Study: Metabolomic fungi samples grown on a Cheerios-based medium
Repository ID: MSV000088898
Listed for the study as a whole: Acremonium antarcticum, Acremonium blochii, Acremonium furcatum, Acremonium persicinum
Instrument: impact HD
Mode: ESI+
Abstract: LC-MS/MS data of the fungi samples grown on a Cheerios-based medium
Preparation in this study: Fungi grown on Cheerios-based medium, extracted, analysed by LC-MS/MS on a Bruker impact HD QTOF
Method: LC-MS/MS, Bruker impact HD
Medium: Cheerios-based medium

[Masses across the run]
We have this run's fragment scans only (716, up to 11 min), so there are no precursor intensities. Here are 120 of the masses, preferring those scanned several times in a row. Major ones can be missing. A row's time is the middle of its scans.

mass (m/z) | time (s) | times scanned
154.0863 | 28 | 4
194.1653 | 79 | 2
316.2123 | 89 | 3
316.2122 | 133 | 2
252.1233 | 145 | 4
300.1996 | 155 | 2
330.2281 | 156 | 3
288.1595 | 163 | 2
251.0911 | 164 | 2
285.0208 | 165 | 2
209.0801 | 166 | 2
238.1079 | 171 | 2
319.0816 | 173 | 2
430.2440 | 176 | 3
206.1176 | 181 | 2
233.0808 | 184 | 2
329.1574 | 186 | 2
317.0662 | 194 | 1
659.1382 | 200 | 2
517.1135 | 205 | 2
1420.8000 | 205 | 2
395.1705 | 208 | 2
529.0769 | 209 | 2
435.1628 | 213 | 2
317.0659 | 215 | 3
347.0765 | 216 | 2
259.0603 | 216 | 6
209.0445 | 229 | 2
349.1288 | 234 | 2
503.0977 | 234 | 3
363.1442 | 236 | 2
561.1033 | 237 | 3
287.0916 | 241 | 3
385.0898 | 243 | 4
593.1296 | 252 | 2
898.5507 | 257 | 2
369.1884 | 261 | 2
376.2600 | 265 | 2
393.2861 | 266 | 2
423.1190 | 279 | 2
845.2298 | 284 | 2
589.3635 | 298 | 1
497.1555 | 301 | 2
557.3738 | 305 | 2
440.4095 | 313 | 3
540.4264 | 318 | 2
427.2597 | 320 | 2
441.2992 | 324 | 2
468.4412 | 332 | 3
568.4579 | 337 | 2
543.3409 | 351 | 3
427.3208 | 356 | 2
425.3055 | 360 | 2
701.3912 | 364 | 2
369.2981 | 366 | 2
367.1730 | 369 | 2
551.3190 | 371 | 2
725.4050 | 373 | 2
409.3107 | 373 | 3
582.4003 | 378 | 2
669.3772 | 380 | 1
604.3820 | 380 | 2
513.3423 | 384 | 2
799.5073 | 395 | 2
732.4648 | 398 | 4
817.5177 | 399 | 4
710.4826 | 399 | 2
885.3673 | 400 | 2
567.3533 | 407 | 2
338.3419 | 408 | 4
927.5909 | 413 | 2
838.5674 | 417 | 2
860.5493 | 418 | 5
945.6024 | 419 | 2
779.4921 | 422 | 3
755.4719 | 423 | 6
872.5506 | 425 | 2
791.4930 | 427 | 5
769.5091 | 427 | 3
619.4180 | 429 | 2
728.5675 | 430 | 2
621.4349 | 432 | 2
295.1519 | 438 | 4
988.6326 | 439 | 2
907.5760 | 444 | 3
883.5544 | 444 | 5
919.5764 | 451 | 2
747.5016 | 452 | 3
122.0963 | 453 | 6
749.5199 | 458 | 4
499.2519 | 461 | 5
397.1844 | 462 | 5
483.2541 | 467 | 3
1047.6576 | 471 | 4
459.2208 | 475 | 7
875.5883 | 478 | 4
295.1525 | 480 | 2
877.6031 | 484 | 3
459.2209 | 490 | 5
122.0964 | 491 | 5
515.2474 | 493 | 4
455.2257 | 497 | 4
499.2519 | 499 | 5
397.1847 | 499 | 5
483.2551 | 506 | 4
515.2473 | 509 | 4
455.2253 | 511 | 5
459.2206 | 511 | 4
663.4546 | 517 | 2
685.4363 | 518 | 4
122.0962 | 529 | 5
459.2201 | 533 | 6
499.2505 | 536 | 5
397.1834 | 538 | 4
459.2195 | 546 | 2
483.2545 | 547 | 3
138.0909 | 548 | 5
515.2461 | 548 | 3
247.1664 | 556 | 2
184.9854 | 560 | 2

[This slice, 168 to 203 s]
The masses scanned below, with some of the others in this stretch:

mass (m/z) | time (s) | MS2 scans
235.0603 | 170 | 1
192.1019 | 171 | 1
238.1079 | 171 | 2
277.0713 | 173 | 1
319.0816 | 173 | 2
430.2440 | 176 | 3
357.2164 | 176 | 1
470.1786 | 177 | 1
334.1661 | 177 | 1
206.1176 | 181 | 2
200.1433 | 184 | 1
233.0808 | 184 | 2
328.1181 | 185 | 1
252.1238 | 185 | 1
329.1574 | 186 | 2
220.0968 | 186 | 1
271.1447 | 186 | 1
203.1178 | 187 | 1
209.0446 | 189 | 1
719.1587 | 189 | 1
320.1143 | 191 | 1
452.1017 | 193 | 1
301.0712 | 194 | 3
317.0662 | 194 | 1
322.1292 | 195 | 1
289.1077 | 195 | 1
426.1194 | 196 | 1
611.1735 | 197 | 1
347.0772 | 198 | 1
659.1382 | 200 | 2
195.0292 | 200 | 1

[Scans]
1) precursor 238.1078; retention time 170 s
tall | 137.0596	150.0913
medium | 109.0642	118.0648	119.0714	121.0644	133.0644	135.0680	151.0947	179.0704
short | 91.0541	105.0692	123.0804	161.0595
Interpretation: Likely formula C12H15NO4 ([M+H]+, ion C12H16NO4+). Likely class: Carboxylic acids and derivatives.
Peak assignments:
  109.0642: C7H9O+ loss of C5H7NO3
  118.0648: C8H8N+ loss of C4H8O4
  121.0644: C8H9O+ loss of C4H7NO3
  133.0644: C9H9O+ loss of C3H7NO3
  137.0596: C8H9O2+ loss of C4H7NO2
  150.0913: C9H12NO+ loss of C3H4O3
  179.0704: C10H11O3+ loss of C2H5NO

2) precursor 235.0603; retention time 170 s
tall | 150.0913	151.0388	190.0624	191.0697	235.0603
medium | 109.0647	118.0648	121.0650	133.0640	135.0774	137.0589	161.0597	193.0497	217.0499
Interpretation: Likely formula C12H10O5 ([M+H]+, ion C12H11O5+).
Peak assignments:
  121.0650: C8H9O+ loss of C4H2O4
  133.0640: C9H9O+ loss of C3H2O4
  137.0589: C8H9O2+ loss of C4H2O3
  151.0388: C8H7O3+ loss of C4H4O2
  161.0597: C10H9O2+ loss of C2H2O3
  190.0624: C11H10O3+•
  191.0697: C11H11O3+ loss of CO2
  193.0497: C10H9O4+ loss of C2H2O
  217.0499: C12H9O4+ loss of H2O
  235.0603: C12H11O5+ precursor
Structure candidates for C12H10O5 [M+H]+, most likely first:
  Cc1cc(O)cc2oc(CC(=O)O)cc(=O)c12 (in silico) 0.09
  2-(5-hydroxy-7-methyl-2-oxochromen-4-yl)acetic acid, Cc1cc(O)c2c(CC(=O)O)cc(=O)oc2c1 0.05
  COc1ccc2c(CC(=O)O)cc(=O)oc2c1 0.03
  not listed 0.83

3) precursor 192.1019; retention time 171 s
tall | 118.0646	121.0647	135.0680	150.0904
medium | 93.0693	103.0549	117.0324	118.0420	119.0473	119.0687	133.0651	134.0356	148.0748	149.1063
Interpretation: Ion formula C11H14NO2+; adduct and structure open.
Peak assignments:
  93.0693: C7H9+ loss of C4H5NO2
  103.0549: C8H7+ loss of C3H7NO2
  117.0324: C8H5O+ loss of C3H9NO
  118.0420: C8H6O+•
  118.0646: C8H8N+ loss of C3H6O2
  121.0647: C8H9O+ loss of C3H5NO
  133.0651: C9H9O+ loss of C2H5NO
  134.0356: C8H6O2+•
  135.0680: C8H9NO+•
  148.0748: C9H10NO+ loss of C2H4O
  150.0904: C9H12NO+ loss of C2H2O

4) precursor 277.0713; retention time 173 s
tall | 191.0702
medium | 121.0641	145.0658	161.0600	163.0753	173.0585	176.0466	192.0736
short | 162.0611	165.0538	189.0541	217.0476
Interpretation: Likely formula C14H12O6 ([M+H]+, ion C14H13O6+).
Peak assignments:
  121.0641: C8H9O+ loss of C6H4O5
  161.0600: C10H9O2+ loss of C4H4O4
  163.0753: C10H11O2+ loss of C4H2O4
  165.0538: C9H9O3+ loss of C5H4O3
  173.0585: C11H9O2+ loss of C3H4O4
  176.0466: C10H8O3+•
  189.0541: C11H9O3+ loss of C3H4O3
  191.0702: C11H11O3+ loss of C3H2O3
Structure candidates for C14H12O6 [M+H]+, most likely first:
  Cc1cc2cc(O)cc(O)c2c(O)c1C(=O)CC(=O)O 0.18
  4-(7-hydroxy-5-methyl-4-oxochromen-2-yl)-3-oxobutanoic acid, Cc1cc(O)cc2oc(CC(=O)CC(=O)O)cc(=O)c12 (in silico) 0.15
  not listed 0.67

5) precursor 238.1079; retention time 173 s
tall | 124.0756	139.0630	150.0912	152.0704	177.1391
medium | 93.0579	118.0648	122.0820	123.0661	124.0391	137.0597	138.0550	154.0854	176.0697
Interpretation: Likely formula C12H15NO4 ([M+H]+, ion C12H16NO4+). Likely class: Benzene and substituted derivatives.
Peak assignments:
  93.0579: C6H7N+•
  118.0648: C8H8N+ loss of C4H8O4
  122.0820: C4H12NO3+ loss of C8H4O
  124.0391: C6H6NO2+ loss of C6H10O2
  124.0756: C7H10NO+ loss of C5H6O3
  137.0597: C8H9O2+ loss of C4H7NO2
  138.0550: C7H8NO2+ loss of C5H8O2
  139.0630: C7H9NO2+•
  150.0912: C9H12NO+ loss of C3H4O3
  152.0704: C8H10NO2+ loss of C4H6O2
  154.0854: C8H12NO2+ loss of C4H4O2
  176.0697: C10H10NO2+ loss of C2H6O2
Structure candidates for C12H15NO4 [M+H]+, most likely first:
  N-(2,4-dimethoxyphenyl)-3-oxobutanamide, COc1ccc(NC(=O)CC(C)=O)c(OC)c1 0.17
  not listed 0.83

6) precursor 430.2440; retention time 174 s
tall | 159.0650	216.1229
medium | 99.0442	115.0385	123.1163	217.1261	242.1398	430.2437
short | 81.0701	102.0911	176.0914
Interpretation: Likely COC(=O)CCC(=O)OCCN1C(C)(C)CC(OC(=O)CCC(=O)OC)CC1(C)C (C21H35NO8, [M+H]+). Likely class: Carboxylic acids and derivatives.
Peak assignments:
  81.0701: C6H9+
  99.0442: C5H7O2+
  102.0911: C5H12NO+
  115.0385: C5H7O3+ from *C(=O)CCC(=O)OC
  123.1163: C9H15+
  159.0650: C7H11O4+ from *CCOC(=O)CCC(=O)OC
  216.1229: C10H18NO4+
  430.2437: C21H36NO8+ precursor
Structure candidates for C21H35NO8 [M+H]+, most likely first:
  COC(=O)CCC(=O)OCCN1C(C)(C)CC(OC(=O)CCC(=O)OC)CC1(C)C 0.78
  not listed 0.22

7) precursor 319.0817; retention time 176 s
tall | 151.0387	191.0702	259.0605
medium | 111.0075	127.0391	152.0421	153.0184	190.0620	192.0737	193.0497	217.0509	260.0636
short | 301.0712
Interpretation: [M+H]+ of Octoketide 4b (C16H14O7); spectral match. Cc1cc(O)cc2c1C(=O)CC(O)(Cc1cc(=O)cc(O)o1)O2. Compound class: Organoheterocyclic compounds > Benzopyrans.
Peak assignments:
  111.0075: C5H3O3+ from *c1cc(=O)cc(O)o1
  127.0391: C6H7O3+ from *Cc1cc(=O)cc(O)o1
  151.0387: C8H7O3+ loss of C8H8O4
  153.0184: C7H5O4+ loss of C9H10O3
  191.0702: C11H11O3+ loss of C5H4O4
  193.0497: C10H9O4+ from *C1(O)CC(=O)c2c(C)cc(O)cc2O1
  259.0605: C14H11O5+ loss of C2H4O2
  301.0712: C16H13O6+ loss of H2O

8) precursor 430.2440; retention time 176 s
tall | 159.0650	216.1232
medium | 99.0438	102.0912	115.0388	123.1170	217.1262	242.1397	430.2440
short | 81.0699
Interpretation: Likely COC(=O)CCC(=O)OCCN1C(C)(C)CC(OC(=O)CCC(=O)OC)CC1(C)C (C21H35NO8, [M+H]+). Likely class: Carboxylic acids and derivatives.
Peak assignments:
  99.0438: C5H7O2+
  102.0912: C5H12NO+
  115.0388: C5H7O3+ from *C(=O)CCC(=O)OC
  123.1170: C9H15+
  159.0650: C7H11O4+ from *CCOC(=O)CCC(=O)OC
  216.1232: C10H18NO4+
  430.2440: C21H36NO8+ precursor
Structure candidates for C21H35NO8 [M+H]+, most likely first:
  COC(=O)CCC(=O)OCCN1C(C)(C)CC(OC(=O)CCC(=O)OC)CC1(C)C 0.78
  not listed 0.22

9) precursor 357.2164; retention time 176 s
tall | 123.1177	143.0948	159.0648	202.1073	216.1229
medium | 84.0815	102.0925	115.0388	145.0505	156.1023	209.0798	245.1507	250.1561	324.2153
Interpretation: Likely magnesium adduct ion: MgC17H34N2O2Cl+.

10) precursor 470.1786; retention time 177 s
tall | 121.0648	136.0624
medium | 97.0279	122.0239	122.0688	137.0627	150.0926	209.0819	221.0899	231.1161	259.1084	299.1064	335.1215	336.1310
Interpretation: Fragments with one fitting formula: 121.0648 C8H9O+. Formula candidates: C21H32N3O5S2+ 0.14.

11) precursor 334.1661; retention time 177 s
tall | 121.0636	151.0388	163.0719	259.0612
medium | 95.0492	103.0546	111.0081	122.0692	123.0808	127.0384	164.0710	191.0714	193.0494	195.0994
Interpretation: Tentative composition C18H24NO5+. This scan alone may not settle the call.

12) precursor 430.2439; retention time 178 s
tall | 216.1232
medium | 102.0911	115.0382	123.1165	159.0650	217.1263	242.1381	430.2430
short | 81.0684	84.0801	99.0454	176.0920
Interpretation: Likely COC(=O)CCC(=O)OCCN1C(C)(C)CC(OC(=O)CCC(=O)OC)CC1(C)C (C21H35NO8, [M+H]+). Likely class: Carboxylic acids and derivatives.
Peak assignments:
  102.0911: C5H12NO+
  115.0382: C5H7O3+ from *C(=O)CCC(=O)OC
  123.1165: C9H15+
  159.0650: C7H11O4+ from *CCOC(=O)CCC(=O)OC
  216.1232: C10H18NO4+
  242.1381: C12H20NO4+ loss of C9H16O4
  430.2430: C21H36NO8+ precursor
Structure candidates for C21H35NO8 [M+H]+, most likely first:
  COC(=O)CCC(=O)OCCN1C(C)(C)CC(OC(=O)CCC(=O)OC)CC1(C)C 0.78
  not listed 0.22

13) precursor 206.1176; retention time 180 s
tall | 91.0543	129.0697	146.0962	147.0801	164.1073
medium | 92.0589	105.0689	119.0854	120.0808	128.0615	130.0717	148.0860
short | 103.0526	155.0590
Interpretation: Tentatively N-(3-oxo-1-phenylbutan-2-yl)acetamide, CC(=O)NC(Cc1ccccc1)C(C)=O (C12H15NO2, [M+H]+). Likely class: Benzene and substituted derivatives.
Peak assignments:
  91.0543: C7H7+ loss of C5H9NO2
  105.0689: C8H9+ loss of C4H7NO2
  119.0854: C9H11+ loss of C3H5NO2
  120.0808: C8H10N+ loss of C4H6O2
  128.0615: C10H8+•
  129.0697: C10H9+ loss of C2H7NO2
  146.0962: C10H12N+ loss of C2H4O2
  147.0801: C10H11O+ loss of C2H5NO
  164.1073: C10H14NO+ loss of C2H2O
Structure candidates for C12H15NO2 [M+H]+, most likely first:
  N-(3-oxo-1-phenylbutan-2-yl)acetamide, CC(=O)NC(Cc1ccccc1)C(C)=O 0.61
  not listed 0.39

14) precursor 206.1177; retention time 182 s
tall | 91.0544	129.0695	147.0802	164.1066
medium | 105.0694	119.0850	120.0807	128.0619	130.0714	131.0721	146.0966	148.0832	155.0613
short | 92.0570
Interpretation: Tentatively N-(3-oxo-1-phenylbutan-2-yl)acetamide, CC(=O)NC(Cc1ccccc1)C(C)=O (C12H15NO2, [M+H]+). Likely class: Benzene and substituted derivatives.
Peak assignments:
  91.0544: C7H7+ loss of C5H9NO2
  105.0694: C8H9+ loss of C4H7NO2
  119.0850: C9H11+ loss of C3H5NO2
  120.0807: C8H10N+ loss of C4H6O2
  128.0619: C10H8+•
  129.0695: C10H9+ loss of C2H7NO2
  146.0966: C10H12N+ loss of C2H4O2
  147.0802: C10H11O+ loss of C2H5NO
  164.1066: C10H14NO+ loss of C2H2O
Structure candidates for C12H15NO2 [M+H]+, most likely first:
  N-(3-oxo-1-phenylbutan-2-yl)acetamide, CC(=O)NC(Cc1ccccc1)C(C)=O 0.61
  not listed 0.39

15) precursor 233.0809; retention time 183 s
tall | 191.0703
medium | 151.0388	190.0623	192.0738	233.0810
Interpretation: Likely formula C13H12O4 ([M+H]+, ion C13H13O4+). Likely class: Benzopyrans.
Peak assignments:
  151.0388: C8H7O3+ loss of C5H6O
  190.0623: C11H10O3+•
  191.0703: C11H11O3+ loss of C2H2O
  233.0810: C13H13O4+ precursor
Structure candidates for C13H12O4 [M+H]+, most likely first:
  Aloesone, CC(=O)Cc1cc(=O)c2c(C)cc(O)cc2o1 0.22
  2-acetonyl-5-hydroxy-7-methyl chromone, CC(=O)Cc1cc(=O)c2c(O)cc(C)cc2o1 0.06
  not listed 0.72

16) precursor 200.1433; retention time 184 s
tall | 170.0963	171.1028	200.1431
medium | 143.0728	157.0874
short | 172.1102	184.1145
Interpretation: Tentative composition C14H18N+. May be an in-source fragment.
Peak assignments:
  143.0728: C10H9N+•
  170.0963: C12H12N+ loss of C2H6
  200.1431: C14H18N+ precursor

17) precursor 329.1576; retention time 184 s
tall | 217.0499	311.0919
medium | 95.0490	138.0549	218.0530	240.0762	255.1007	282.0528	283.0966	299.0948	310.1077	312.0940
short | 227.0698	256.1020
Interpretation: Fragments with one fitting formula: 138.0549 C7H8NO2+, 95.0490 C6H7O+.

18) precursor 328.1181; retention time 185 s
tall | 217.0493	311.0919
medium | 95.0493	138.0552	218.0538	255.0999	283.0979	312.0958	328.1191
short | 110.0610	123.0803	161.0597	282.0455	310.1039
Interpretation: Likely formula C18H17NO5 ([M+H]+, ion C18H18NO5+).
Peak assignments:
  95.0493: C6H7O+
  123.0803: C8H11O+
  138.0552: C7H8NO2+ loss of C11H10O3
  161.0597: C10H9O2+ loss of C8H9NO3
  217.0493: C12H9O4+ loss of C6H9NO
  311.0919: C18H15O5+ loss of NH3
  328.1191: C18H18NO5+ precursor

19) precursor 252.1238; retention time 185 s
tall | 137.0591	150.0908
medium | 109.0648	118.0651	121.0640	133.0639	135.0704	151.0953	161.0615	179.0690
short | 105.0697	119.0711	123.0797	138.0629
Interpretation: Likely 3-(4-methoxyphenyl)-2-(propanoylamino)propanoic acid, CCC(=O)NC(Cc1ccc(OC)cc1)C(=O)O (C13H17NO4, [M+H]+). Likely class: Carboxylic acids and derivatives.
Peak assignments:
  109.0648: C7H9O+ from *c1ccc(OC)cc1
  118.0651: C8H8N+ loss of C5H10O4
  121.0640: C8H9O+ methoxybenzyl
  133.0639: C9H9O+ loss of C4H9NO3
  137.0591: C8H9O2+ loss of C5H9NO2
  150.0908: C9H12NO+ loss of C4H6O3
Structure candidates for C13H17NO4 [M+H]+, most likely first:
  3-(4-methoxyphenyl)-2-(propanoylamino)propanoic acid, CCC(=O)NC(Cc1ccc(OC)cc1)C(=O)O 0.71
  not listed 0.29

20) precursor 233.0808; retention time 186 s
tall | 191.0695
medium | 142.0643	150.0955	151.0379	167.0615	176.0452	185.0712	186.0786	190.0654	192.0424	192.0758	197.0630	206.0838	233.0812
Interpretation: Likely formula C13H12O4 ([M+H]+, ion C13H13O4+). This scan alone may not settle the call.
Peak assignments:
  151.0379: C8H7O3+ loss of C5H6O
  191.0695: C11H11O3+ loss of C2H2O
  233.0812: C13H13O4+ precursor

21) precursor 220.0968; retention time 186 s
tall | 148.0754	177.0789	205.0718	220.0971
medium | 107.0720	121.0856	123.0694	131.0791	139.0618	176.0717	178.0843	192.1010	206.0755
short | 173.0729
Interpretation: Ion formula C12H14NO3+; adduct and structure open.
Peak assignments:
  107.0720: C7H9N+•
  148.0754: C9H10NO+ loss of C3H4O2
  177.0789: C10H11NO2+•
  192.1010: C11H14NO2+ loss of CO
  220.0971: C12H14NO3+ precursor

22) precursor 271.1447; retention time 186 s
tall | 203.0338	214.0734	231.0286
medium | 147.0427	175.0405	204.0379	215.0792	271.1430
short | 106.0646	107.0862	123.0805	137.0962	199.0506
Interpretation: Ion formula C16H19N2O2+; adduct and structure open. This scan alone may not settle the call. Much of the strong signal is not assigned to this ion.

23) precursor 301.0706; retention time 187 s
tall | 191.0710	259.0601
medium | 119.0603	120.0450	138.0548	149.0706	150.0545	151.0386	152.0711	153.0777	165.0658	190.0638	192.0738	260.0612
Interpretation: Ion formula C16H13O6+; adduct and structure open.

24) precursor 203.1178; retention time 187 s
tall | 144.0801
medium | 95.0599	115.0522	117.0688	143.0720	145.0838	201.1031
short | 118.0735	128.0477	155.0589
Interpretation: Tentative composition C12H15N2O+. May be an in-source fragment.
Peak assignments:
  95.0599: C5H7N2+ loss of C7H8O
  117.0688: C9H9+ loss of C3H6N2O
  143.0720: C10H9N+•
  144.0801: C10H10N+ loss of C2H5NO

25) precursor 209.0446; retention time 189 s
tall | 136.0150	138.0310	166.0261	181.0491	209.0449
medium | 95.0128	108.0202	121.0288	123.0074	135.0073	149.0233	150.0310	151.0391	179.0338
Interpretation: Ion formula C10H9O5+; adduct and structure open.
Peak assignments:
  95.0128: C5H3O2+ loss of C5H6O3
  108.0202: C6H4O2+•
  121.0288: C7H5O2+ loss of C3H4O3
  136.0150: C7H4O3+•
  138.0310: C7H6O3+•
  149.0233: C8H5O3+ loss of C2H4O2
  150.0310: C8H6O3+•
  151.0391: C8H7O3+ loss of C2H2O2
  166.0261: C8H6O4+•
  179.0338: C9H7O4+ loss of CH2O
  181.0491: C9H9O4+ loss of CO
  209.0449: C10H9O5+ precursor

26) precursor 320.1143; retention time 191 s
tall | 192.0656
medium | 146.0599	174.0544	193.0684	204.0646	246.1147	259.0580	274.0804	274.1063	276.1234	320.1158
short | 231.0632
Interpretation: Formula candidates: C16H18NO6+ 0.63. Top candidate: [M+H]+ of C16H17NO6. If C16H18NO6+: assigned product ions: 276.1234 C15H18NO4+, 274.1063 C15H16NO4+, 204.0646 C11H10NO3+, 192.0656 C10H10NO3+, 174.0544 C10H8NO2+, 146.0599 C9H8NO+.

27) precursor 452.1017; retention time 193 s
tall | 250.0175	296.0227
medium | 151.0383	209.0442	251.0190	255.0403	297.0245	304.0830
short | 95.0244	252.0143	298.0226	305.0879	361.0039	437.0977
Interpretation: Formula candidates: C20H22NO9S+ 0.57. If C20H22NO9S+: assigned product ions: 298.0226 C8H12NO9S+, 296.0227 C12H10NO6S+, 252.0143 C10H6NO7+, 250.0175 C11H8NO4S+, 209.0442 C10H9O5+, 151.0383 C8H7O3+.

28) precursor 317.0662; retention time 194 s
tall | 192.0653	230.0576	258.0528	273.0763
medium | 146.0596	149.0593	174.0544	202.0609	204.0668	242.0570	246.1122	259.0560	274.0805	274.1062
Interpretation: Ion formula C16H13O7+; adduct and structure open. This scan alone may not settle the call.
Peak assignments:
  149.0593: C9H9O2+ loss of C7H4O5
  230.0576: C13H10O4+•
  242.0570: C14H10O4+•
  258.0528: C14H10O5+•
  273.0763: C15H13O5+ loss of CO2

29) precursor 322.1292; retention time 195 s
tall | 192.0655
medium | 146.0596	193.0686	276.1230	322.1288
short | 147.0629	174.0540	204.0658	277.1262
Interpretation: Likely formula C16H19NO6 ([M+H]+, ion C16H20NO6+).
Peak assignments:
  146.0596: C9H8NO+ loss of C7H12O5
  174.0540: C10H8NO2+ loss of C6H12O4
  192.0655: C10H10NO3+ loss of C6H10O3
  204.0658: C11H10NO3+ loss of C5H10O3
  276.1230: C15H18NO4+ loss of CH2O2
  322.1288: C16H20NO6+ precursor

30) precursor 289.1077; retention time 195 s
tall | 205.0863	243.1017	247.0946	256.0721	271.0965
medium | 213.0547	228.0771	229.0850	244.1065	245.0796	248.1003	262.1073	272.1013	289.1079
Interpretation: Likely formula C16H16O5 ([M+H]+, ion C16H17O5+).
Peak assignments:
  205.0863: C12H13O3+ loss of C4H4O2
  213.0547: C13H9O3+ loss of C3H8O2
  228.0771: C14H12O3+•
  229.0850: C14H13O3+ loss of C2H4O2
  243.1017: C15H15O3+ loss of CH2O2
  245.0796: C14H13O4+ loss of C2H4O
  256.0721: C15H12O4+•
  271.0965: C16H15O4+ loss of H2O
  289.1079: C16H17O5+ precursor

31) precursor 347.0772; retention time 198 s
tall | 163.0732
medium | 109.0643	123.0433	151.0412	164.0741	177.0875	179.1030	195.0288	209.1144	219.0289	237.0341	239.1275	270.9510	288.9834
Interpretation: No annotation.

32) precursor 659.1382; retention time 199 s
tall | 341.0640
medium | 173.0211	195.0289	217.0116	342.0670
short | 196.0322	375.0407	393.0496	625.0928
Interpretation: Tentative composition C32H28NaO14+.
Peak assignments:
  173.0211: C8H6NaO3+
  195.0289: C9H7O5+

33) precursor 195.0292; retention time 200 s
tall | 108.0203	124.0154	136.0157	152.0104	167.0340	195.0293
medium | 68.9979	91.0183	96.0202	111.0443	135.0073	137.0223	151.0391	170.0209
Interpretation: Ion formula C9H7O5+; adduct and structure open.
Peak assignments:
  68.9979: C3HO2+ loss of C6H6O3
  96.0202: C5H4O2+•
  108.0203: C6H4O2+•
  111.0443: C6H7O2+ loss of C3O3
  124.0154: C6H4O3+•
  136.0157: C7H4O3+•
  137.0223: C7H5O3+ loss of C2H2O2
  151.0391: C8H7O3+ loss of CO2
  152.0104: C7H4O4+•
  167.0340: C8H7O4+ loss of CO
  195.0293: C9H7O5+ precursor

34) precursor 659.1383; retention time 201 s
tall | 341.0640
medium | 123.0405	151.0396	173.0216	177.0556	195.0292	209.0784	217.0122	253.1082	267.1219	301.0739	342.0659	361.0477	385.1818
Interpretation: Tentative composition C32H28NaO14+.
Peak assignments:
  151.0396: C8H7O3+
  173.0216: C8H6NaO3+
  195.0292: C9H7O5+
  209.0784: C9H14NaO4+
  267.1219: C14H19O5+

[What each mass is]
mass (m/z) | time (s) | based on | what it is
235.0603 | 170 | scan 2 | probably C12H10O5 [M+H]+
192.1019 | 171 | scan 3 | C11H14NO2+
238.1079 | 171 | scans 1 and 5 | probably C12H15NO4 [M+H]+
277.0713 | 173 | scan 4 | probably C14H12O6 [M+H]+
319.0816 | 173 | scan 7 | putatively Octoketide 4b, C16H14O7 [M+H]+
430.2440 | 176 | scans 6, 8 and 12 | likely COC(=O)CCC(=O)OCCN1C(C)(C)CC(OC(=O)CCC(=O)OC)CC1(C)C, C21H35NO8 [M+H]+, usually a lab contaminant
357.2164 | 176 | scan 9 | probably a magnesium adduct ion
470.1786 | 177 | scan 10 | not assigned
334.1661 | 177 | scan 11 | tentatively C18H24NO5+
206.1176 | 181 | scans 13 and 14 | tentatively N-(3-oxo-1-phenylbutan-2-yl)acetamide, C12H15NO2 [M+H]+
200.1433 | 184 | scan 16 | tentatively C14H18N+
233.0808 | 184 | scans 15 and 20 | probably C13H12O4 [M+H]+
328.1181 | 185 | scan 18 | probably C18H17NO5 [M+H]+
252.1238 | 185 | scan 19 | likely 3-(4-methoxyphenyl)-2-(propanoylamino)propanoic acid, C13H17NO4 [M+H]+
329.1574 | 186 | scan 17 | not assigned
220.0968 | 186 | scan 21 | C12H14NO3+
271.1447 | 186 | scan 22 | probably C16H19N2O2+ (the spectrum may be mixed)
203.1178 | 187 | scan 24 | tentatively C12H15N2O+
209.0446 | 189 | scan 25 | C10H9O5+
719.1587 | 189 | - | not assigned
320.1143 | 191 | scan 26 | not assigned
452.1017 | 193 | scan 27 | not assigned
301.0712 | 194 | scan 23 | probably C16H13O6+
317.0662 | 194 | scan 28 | probably C16H13O7+
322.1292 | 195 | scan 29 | probably C16H19NO6 [M+H]+
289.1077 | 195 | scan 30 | probably C16H16O5 [M+H]+
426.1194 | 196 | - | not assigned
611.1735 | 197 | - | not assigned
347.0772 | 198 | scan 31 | not assigned
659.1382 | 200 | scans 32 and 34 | tentatively C32H28NaO14+
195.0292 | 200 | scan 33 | C9H7O5+